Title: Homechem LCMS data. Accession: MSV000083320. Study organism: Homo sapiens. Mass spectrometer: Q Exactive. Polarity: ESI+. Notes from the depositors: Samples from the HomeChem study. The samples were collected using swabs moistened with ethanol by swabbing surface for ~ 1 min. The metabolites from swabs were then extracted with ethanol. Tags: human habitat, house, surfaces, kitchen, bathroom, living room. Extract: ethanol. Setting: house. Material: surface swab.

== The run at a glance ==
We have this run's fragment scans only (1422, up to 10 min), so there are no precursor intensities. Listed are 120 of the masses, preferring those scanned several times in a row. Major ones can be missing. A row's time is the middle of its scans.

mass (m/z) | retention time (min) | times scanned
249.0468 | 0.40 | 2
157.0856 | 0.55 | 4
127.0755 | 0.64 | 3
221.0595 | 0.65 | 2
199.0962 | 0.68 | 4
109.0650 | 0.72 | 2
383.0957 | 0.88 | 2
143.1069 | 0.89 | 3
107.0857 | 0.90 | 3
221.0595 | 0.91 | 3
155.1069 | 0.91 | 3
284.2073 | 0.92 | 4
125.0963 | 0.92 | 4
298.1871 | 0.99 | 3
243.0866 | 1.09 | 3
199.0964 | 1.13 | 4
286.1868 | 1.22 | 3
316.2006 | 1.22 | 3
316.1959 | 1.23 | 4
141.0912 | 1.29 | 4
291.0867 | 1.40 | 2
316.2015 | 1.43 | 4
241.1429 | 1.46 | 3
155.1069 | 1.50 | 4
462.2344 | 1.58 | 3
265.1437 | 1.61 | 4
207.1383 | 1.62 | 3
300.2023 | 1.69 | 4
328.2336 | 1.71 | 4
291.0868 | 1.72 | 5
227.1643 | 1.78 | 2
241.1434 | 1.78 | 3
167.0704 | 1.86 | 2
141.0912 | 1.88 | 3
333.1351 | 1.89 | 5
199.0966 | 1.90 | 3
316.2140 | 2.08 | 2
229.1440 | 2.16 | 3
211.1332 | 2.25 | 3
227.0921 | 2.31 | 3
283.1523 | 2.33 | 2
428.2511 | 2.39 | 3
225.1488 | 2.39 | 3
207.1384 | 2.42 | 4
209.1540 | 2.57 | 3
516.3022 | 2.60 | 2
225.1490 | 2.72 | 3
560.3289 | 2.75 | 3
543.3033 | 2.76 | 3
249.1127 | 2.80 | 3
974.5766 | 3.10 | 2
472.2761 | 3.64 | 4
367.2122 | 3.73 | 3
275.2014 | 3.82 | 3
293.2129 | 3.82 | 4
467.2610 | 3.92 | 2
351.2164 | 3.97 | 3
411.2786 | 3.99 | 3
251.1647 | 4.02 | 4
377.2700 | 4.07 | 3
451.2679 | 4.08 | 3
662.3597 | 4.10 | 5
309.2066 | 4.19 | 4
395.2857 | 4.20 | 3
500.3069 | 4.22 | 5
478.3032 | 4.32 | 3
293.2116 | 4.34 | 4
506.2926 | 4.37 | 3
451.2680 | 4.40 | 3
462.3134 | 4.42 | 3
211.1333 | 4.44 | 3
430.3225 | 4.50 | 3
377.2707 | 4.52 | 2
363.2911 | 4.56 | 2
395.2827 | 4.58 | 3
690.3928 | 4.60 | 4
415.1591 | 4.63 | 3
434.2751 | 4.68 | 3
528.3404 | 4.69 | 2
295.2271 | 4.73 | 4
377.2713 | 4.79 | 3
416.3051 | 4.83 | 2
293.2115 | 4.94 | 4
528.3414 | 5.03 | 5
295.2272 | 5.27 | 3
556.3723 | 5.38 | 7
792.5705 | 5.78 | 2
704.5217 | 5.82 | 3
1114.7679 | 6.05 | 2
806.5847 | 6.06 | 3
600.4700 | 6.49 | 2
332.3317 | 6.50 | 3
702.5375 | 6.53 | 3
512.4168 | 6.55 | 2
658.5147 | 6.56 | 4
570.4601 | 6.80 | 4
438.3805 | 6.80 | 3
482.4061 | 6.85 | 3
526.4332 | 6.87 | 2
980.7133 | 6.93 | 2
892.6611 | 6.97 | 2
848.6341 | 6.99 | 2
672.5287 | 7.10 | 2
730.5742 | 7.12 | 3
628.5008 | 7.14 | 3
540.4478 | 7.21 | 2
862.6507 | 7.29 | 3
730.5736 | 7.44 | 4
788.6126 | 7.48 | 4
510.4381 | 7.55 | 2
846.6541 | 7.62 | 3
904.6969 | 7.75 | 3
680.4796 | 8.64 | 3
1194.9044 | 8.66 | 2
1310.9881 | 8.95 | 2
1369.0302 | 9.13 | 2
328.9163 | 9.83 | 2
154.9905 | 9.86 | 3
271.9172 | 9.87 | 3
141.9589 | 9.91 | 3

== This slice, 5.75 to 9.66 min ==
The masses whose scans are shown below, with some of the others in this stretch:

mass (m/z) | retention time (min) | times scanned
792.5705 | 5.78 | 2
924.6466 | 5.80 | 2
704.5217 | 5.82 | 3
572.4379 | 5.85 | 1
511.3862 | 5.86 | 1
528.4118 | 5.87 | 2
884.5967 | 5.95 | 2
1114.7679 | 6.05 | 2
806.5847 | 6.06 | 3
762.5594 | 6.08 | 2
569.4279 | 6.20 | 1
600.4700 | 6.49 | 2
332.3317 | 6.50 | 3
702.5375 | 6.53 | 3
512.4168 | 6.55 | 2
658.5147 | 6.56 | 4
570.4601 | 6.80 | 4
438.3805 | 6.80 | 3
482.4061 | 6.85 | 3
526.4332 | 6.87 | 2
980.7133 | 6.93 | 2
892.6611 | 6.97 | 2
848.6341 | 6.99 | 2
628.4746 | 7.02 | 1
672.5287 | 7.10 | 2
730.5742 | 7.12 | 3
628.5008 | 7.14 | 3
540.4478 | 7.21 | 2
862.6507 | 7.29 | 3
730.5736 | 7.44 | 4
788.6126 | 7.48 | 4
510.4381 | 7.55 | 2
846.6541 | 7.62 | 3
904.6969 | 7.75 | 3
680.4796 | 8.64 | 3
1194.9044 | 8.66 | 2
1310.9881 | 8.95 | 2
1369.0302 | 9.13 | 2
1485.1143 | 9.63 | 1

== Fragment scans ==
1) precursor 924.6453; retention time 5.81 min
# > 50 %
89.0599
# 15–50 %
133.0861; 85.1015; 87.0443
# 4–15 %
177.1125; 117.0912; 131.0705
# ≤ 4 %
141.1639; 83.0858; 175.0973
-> Tentatively CCCCCCCCCCOCCOCCOCCOCCOCCOCCOCCOCCOCCOCCOCCOCCOCCOCCOCCOCCOCCO or a related isomer (C44H90O18, [M+NH4]+).
Structure candidates for C44H90O18 [M+NH4]+, most likely first:
  CCCCCCCCCCOCCOCCOCCOCCOCCOCCOCCOCCOCCOCCOCCOCCOCCOCCOCCOCCOCCO, p=0.41
  not listed, p=0.59
Peaks:
  85.1015 = C6H13+
  87.0443 = C4H7O2+
  89.0599 = C4H9O2+
  117.0912 = C6H13O2+
  131.0705 = C6H11O3+
  133.0861 = C6H13O3+
  177.1125 = C8H17O4+

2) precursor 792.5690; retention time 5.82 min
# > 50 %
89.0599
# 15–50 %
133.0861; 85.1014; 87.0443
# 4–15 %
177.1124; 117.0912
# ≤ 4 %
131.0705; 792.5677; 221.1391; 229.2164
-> Tentatively CCCCCCCCCCOCCOCCOCCOCCOCCOCCOCCOCCOCCOCCOCCOCCOCCOCCO or a related isomer (C38H78O15, [M+NH4]+). Likely class: Organooxygen compounds.
Peaks:
  85.1014 = C6H13+
  87.0443 = C4H7O2+
  89.0599 = C4H9O2+
  117.0912 = C6H13O2+
  133.0861 = C6H13O3+
  177.1124 = C8H17O4+
  792.5677 = precursor

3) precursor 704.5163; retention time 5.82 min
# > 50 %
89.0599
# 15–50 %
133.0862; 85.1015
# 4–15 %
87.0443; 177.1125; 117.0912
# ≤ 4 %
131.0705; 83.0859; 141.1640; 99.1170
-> Tentatively CCCCCCCCCCOCCOCCOCCOCCOCCOCCOCCOCCOCCOCCOCCOCCO or a related isomer (C34H70O13, [M+NH4]+).
Peaks:
  85.1015 = C6H13+
  87.0443 = C4H7O2+
  89.0599 = C4H9O2+
  117.0912 = C6H13O2+
  133.0862 = C6H13O3+
  177.1125 = C8H17O4+

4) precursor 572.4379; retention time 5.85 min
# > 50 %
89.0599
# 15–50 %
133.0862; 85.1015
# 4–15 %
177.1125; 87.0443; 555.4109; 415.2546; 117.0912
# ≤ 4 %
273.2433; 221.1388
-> Tentatively CCCCCCCCCCOCCOCCOCCOCCOCCOCCOCCOCCOCCO or a related isomer (C28H58O10, [M+NH4]+). Likely class: Organooxygen compounds.
Peaks:
  85.1015 = C6H13+
  87.0443 = C4H7O2+
  89.0599 = C4H9O2+
  117.0912 = C6H13O2+
  133.0862 = C6H13O3+
  177.1125 = C8H17O4+
  415.2546 = C18H39O10+
  555.4109 = C28H59O10+

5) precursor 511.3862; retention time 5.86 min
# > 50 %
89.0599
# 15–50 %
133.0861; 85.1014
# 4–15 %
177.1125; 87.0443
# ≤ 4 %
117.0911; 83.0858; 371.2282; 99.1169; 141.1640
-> Tentatively CCCCCCCCCCOCCOCCOCCOCCOCCOCCOCCOCCO or a related isomer (C26H54O9, [M+H]+). Likely class: Organooxygen compounds.
Peaks:
  85.1014 = C6H13+
  87.0443 = C4H7O2+
  89.0599 = C4H9O2+
  133.0861 = C6H13O3+
  177.1125 = C8H17O4+

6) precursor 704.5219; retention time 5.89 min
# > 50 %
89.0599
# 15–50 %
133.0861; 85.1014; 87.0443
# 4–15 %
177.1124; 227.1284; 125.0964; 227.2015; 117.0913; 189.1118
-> Ranked ion formulas (unconfirmed): C38H75NO8P+ 0.55. If right, neutral C38H74NO8P, [M+H]+. Assuming C38H75NO8P+: assigned product ions: 227.2015 C14H27O2+, 227.1284 C12H19O4+, 189.1118 C9H17O4+, 125.0964 C8H13O+, 117.0913 C6H13O2+, 87.0443 C4H7O2+, 85.1014 C6H13+.

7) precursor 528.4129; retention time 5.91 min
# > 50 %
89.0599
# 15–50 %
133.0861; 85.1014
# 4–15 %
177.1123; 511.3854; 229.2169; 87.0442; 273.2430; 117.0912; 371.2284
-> Elutes with scan 5, and the two masses fit one molecule, C26H54O9, as [M+H]+ there and [M+NH4]+ here. Tentatively CCCCCCCCCCOCCOCCOCCOCCOCCOCCOCCOCCO or a related isomer (C26H54O9, [M+NH4]+). Likely class: Organooxygen compounds.
Peaks:
  85.1014 = C6H13+
  87.0442 = C4H7O2+
  89.0599 = C4H9O2+
  117.0912 = C6H13O2+
  133.0861 = C6H13O3+
  177.1123 = C8H17O4+
  229.2169 = C14H29O2+
  273.2430 = C16H33O3+
  371.2284 = C16H35O9+
  511.3854 = C26H55O9+

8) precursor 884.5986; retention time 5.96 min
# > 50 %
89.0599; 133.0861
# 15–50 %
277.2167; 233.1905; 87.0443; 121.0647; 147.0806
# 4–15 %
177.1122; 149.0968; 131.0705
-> [M+NH4]+ of C44H82O16; best candidate, uncertain: CC(C)(C)CC(C)(C)c1ccc(OCCOCCOCCOCCOCCOCCOCCOCCOCCOCCOCCOCCOCCOCCOCCO)cc1. A better scan would help confirm this.
Structure candidates for C44H82O16 [M+NH4]+, most likely first:
  CC(C)(C)CC(C)(C)c1ccc(OCCOCCOCCOCCOCCOCCOCCOCCOCCOCCOCCOCCOCCOCCOCCO)cc1, p=0.52
  not listed, p=0.48
Peaks:
  87.0443 = C4H7O2+
  89.0599 = C4H9O2+
  121.0647 = C8H9O+
  131.0705 = C6H11O3+
  133.0861 = C6H13O3+
  147.0806 = C10H11O+
  149.0968 = C10H13O+
  177.1122 = C8H17O4+
  233.1905 = C16H25O+
  277.2167 = C18H29O2+

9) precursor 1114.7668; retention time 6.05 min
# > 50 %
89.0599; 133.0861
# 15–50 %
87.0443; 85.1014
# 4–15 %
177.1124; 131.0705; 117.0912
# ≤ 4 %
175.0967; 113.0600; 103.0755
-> Ion formula probably C53H112NO22+.
Structure candidates for C53H108O22 [M+NH4]+, most likely first:
  CCCCCCCCCCCOCCOCCOCCOCCOCCOCCOCCOCCOCCOCCOCCOCCOCCOCCOCCOCCOCCOCCOCCOCCOCCO, p=0.32
  not listed, p=0.68
Peaks:
  85.1014 = C6H13+
  87.0443 = C4H7O2+
  89.0599 = C4H9O2+
  117.0912 = C6H13O2+
  131.0705 = C6H11O3+
  133.0861 = C6H13O3+
  177.1124 = C8H17O4+

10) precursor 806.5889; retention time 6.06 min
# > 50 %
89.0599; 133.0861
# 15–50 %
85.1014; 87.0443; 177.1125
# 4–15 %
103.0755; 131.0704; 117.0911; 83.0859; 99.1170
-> Likely formula C39H80O15 ([M+NH4]+, ion C39H84NO15+).
Peaks:
  83.0859 = C6H11+
  85.1014 = C6H13+
  87.0443 = C4H7O2+
  89.0599 = C4H9O2+
  99.1170 = C7H15+
  103.0755 = C5H11O2+
  117.0911 = C6H13O2+
  131.0704 = C6H11O3+
  133.0861 = C6H13O3+
  177.1125 = C8H17O4+

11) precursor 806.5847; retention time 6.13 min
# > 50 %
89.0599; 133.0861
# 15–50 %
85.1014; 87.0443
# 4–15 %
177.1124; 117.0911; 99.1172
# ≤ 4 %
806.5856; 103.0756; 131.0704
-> Likely formula C39H80O15 ([M+NH4]+, ion C39H84NO15+). Likely class: Organooxygen compounds.
Peaks:
  85.1014 = C6H13+
  87.0443 = C4H7O2+
  89.0599 = C4H9O2+
  99.1172 = C7H15+
  117.0911 = C6H13O2+
  133.0861 = C6H13O3+
  177.1124 = C8H17O4+
  806.5856 = precursor

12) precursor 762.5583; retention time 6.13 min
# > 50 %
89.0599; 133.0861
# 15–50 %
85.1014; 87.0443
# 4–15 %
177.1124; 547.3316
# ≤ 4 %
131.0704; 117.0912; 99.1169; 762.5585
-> Ion formula probably C37H80NO14+. Likely class: Organooxygen compounds.
Structure candidates for C37H76O14 [M+NH4]+, most likely first:
  CCCCCCCCCCOCC(C)OCCOCCOCCOCCOCCOCCOCCOCCOCCOCCOCCOCCO (in silico), p=0.12
  CCCCCCCCCCCOCCOCCOCCOCCOCCOCCOCCOCCOCCOCCOCCOCCOCCO, p=0.03
  not listed, p=0.85
Peaks:
  85.1014 = C6H13+
  87.0443 = C4H7O2+
  89.0599 = C4H9O2+
  133.0861 = C6H13O3+
  177.1124 = C8H17O4+
  547.3316 = C24H51O13+
  762.5585 = precursor

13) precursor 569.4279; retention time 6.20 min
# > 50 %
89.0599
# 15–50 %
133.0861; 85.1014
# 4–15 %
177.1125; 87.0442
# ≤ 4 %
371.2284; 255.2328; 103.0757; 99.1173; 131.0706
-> Tentatively CCCCCCCCCCCOCCOCCOCCOCCOCCOCCOCCOCCOCCO or a related isomer (C29H60O10, [M+H]+). Likely class: Organooxygen compounds.
Peaks:
  85.1014 = C6H13+
  87.0442 = C4H7O2+
  89.0599 = C4H9O2+
  133.0861 = C6H13O3+
  177.1125 = C8H17O4+

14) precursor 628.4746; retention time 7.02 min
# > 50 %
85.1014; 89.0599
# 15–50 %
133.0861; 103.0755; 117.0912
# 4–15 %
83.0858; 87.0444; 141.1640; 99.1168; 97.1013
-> By mass alone: 141.1640 C10H21+, 133.0861 C6H13O3+, 117.0912 C6H13O2+, 103.0755 C5H11O2+, 99.1168 C7H15+, 97.1013 C7H13+, 89.0599 C4H9O2+, 87.0444 C4H7O2+, 85.1014 C6H13+, 83.0858 C6H11+. Commonly read as 133.0861 (polyethylene glycol unit), 89.0599 (polyethylene glycol unit), though other structures fit.

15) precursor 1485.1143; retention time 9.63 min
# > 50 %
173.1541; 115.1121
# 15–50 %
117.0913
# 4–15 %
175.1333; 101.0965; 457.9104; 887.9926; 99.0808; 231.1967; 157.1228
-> By mass alone: 173.1541 C10H21O2+, 157.1228 C9H17O2+, 117.0913 C6H13O2+, 115.1121 C7H15O+, 101.0965 C6H13O+, 99.0808 C6H11O+.

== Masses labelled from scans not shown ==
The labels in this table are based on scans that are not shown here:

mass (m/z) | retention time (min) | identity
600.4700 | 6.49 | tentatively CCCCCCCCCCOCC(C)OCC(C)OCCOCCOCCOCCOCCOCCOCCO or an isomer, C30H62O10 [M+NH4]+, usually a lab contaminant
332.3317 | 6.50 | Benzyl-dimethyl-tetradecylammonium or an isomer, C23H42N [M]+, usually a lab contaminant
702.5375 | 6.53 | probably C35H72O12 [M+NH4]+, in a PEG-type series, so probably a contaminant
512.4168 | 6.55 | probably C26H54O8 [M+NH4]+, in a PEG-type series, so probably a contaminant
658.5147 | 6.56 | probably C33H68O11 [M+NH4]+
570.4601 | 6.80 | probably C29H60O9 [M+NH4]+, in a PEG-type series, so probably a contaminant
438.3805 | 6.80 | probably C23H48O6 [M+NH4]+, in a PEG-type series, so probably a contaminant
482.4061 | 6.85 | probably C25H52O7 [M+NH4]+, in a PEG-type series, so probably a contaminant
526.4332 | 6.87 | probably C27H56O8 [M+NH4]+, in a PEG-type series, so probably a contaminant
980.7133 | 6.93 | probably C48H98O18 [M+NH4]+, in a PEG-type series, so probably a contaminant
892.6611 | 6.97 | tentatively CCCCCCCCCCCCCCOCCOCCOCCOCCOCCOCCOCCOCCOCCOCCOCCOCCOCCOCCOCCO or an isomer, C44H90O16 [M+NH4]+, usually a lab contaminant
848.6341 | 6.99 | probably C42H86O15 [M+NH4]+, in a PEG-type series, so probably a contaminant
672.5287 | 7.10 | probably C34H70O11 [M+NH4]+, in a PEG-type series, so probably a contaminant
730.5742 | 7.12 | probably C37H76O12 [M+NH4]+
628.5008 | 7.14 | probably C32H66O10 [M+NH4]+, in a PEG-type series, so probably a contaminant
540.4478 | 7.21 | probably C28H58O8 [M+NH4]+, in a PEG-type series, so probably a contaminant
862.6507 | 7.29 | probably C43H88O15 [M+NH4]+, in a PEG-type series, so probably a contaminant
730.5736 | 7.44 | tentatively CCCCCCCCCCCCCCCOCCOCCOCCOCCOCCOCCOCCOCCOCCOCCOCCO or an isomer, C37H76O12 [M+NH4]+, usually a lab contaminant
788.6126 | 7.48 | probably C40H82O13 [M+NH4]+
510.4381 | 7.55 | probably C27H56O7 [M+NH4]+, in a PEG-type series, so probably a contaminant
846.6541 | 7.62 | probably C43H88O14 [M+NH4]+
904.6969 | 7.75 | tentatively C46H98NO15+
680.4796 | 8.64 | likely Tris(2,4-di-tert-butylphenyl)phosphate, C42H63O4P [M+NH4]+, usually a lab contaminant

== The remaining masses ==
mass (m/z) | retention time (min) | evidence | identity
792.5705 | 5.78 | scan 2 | tentatively CCCCCCCCCCOCCOCCOCCOCCOCCOCCOCCOCCOCCOCCOCCOCCOCCOCCO or an isomer, C38H78O15 [M+NH4]+, usually a lab contaminant
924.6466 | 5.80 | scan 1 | tentatively CCCCCCCCCCOCCOCCOCCOCCOCCOCCOCCOCCOCCOCCOCCOCCOCCOCCOCCOCCOCCO or an isomer, C44H90O18 [M+NH4]+, usually a lab contaminant
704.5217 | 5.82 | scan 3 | tentatively CCCCCCCCCCOCCOCCOCCOCCOCCOCCOCCOCCOCCOCCOCCOCCO or an isomer, C34H70O13 [M+NH4]+, usually a lab contaminant
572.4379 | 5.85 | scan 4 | tentatively CCCCCCCCCCOCCOCCOCCOCCOCCOCCOCCOCCOCCO or an isomer, C28H58O10 [M+NH4]+, usually a lab contaminant
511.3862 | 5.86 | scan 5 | tentatively CCCCCCCCCCOCCOCCOCCOCCOCCOCCOCCOCCO or an isomer, C26H54O9 [M+H]+, usually a lab contaminant
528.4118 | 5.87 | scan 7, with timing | probably [M+NH4]+ of the molecule that gives 511.3862 (tentatively CCCCCCCCCCOCCOCCOCCOCCOCCOCCOCCOCCO or an isomer), usually a lab contaminant
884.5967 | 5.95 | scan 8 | tentatively CC(C)(C)CC(C)(C)c1ccc(OCCOCCOCCOCCOCCOCCOCCOCCOCCOCCOCCOCCOCCOCCOCCO)cc1, C44H82O16 [M+NH4]+, usually a lab contaminant
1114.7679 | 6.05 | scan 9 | tentatively C53H112NO22+, in a PEG-type series, so probably a contaminant
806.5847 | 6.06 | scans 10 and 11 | probably C39H80O15 [M+NH4]+, in a PEG-type series, so probably a contaminant
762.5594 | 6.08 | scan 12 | tentatively C37H80NO14+, in a PEG-type series, so probably a contaminant
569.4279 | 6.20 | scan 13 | tentatively CCCCCCCCCCCOCCOCCOCCOCCOCCOCCOCCOCCOCCO or an isomer, C29H60O10 [M+H]+, usually a lab contaminant
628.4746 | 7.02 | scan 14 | unlabelled
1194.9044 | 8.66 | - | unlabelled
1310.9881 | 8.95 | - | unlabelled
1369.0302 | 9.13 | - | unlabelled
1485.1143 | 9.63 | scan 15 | unlabelled

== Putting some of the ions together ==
- At 5.86 min, 2 masses probably come from one molecule, tentatively CCCCCCCCCCOCCOCCOCCOCCOCCOCCOCCOCCO or an isomer (C26H54O9), usually a lab contaminant: 511.3862 [M+H]+ and 528.4118 [M+NH4]+.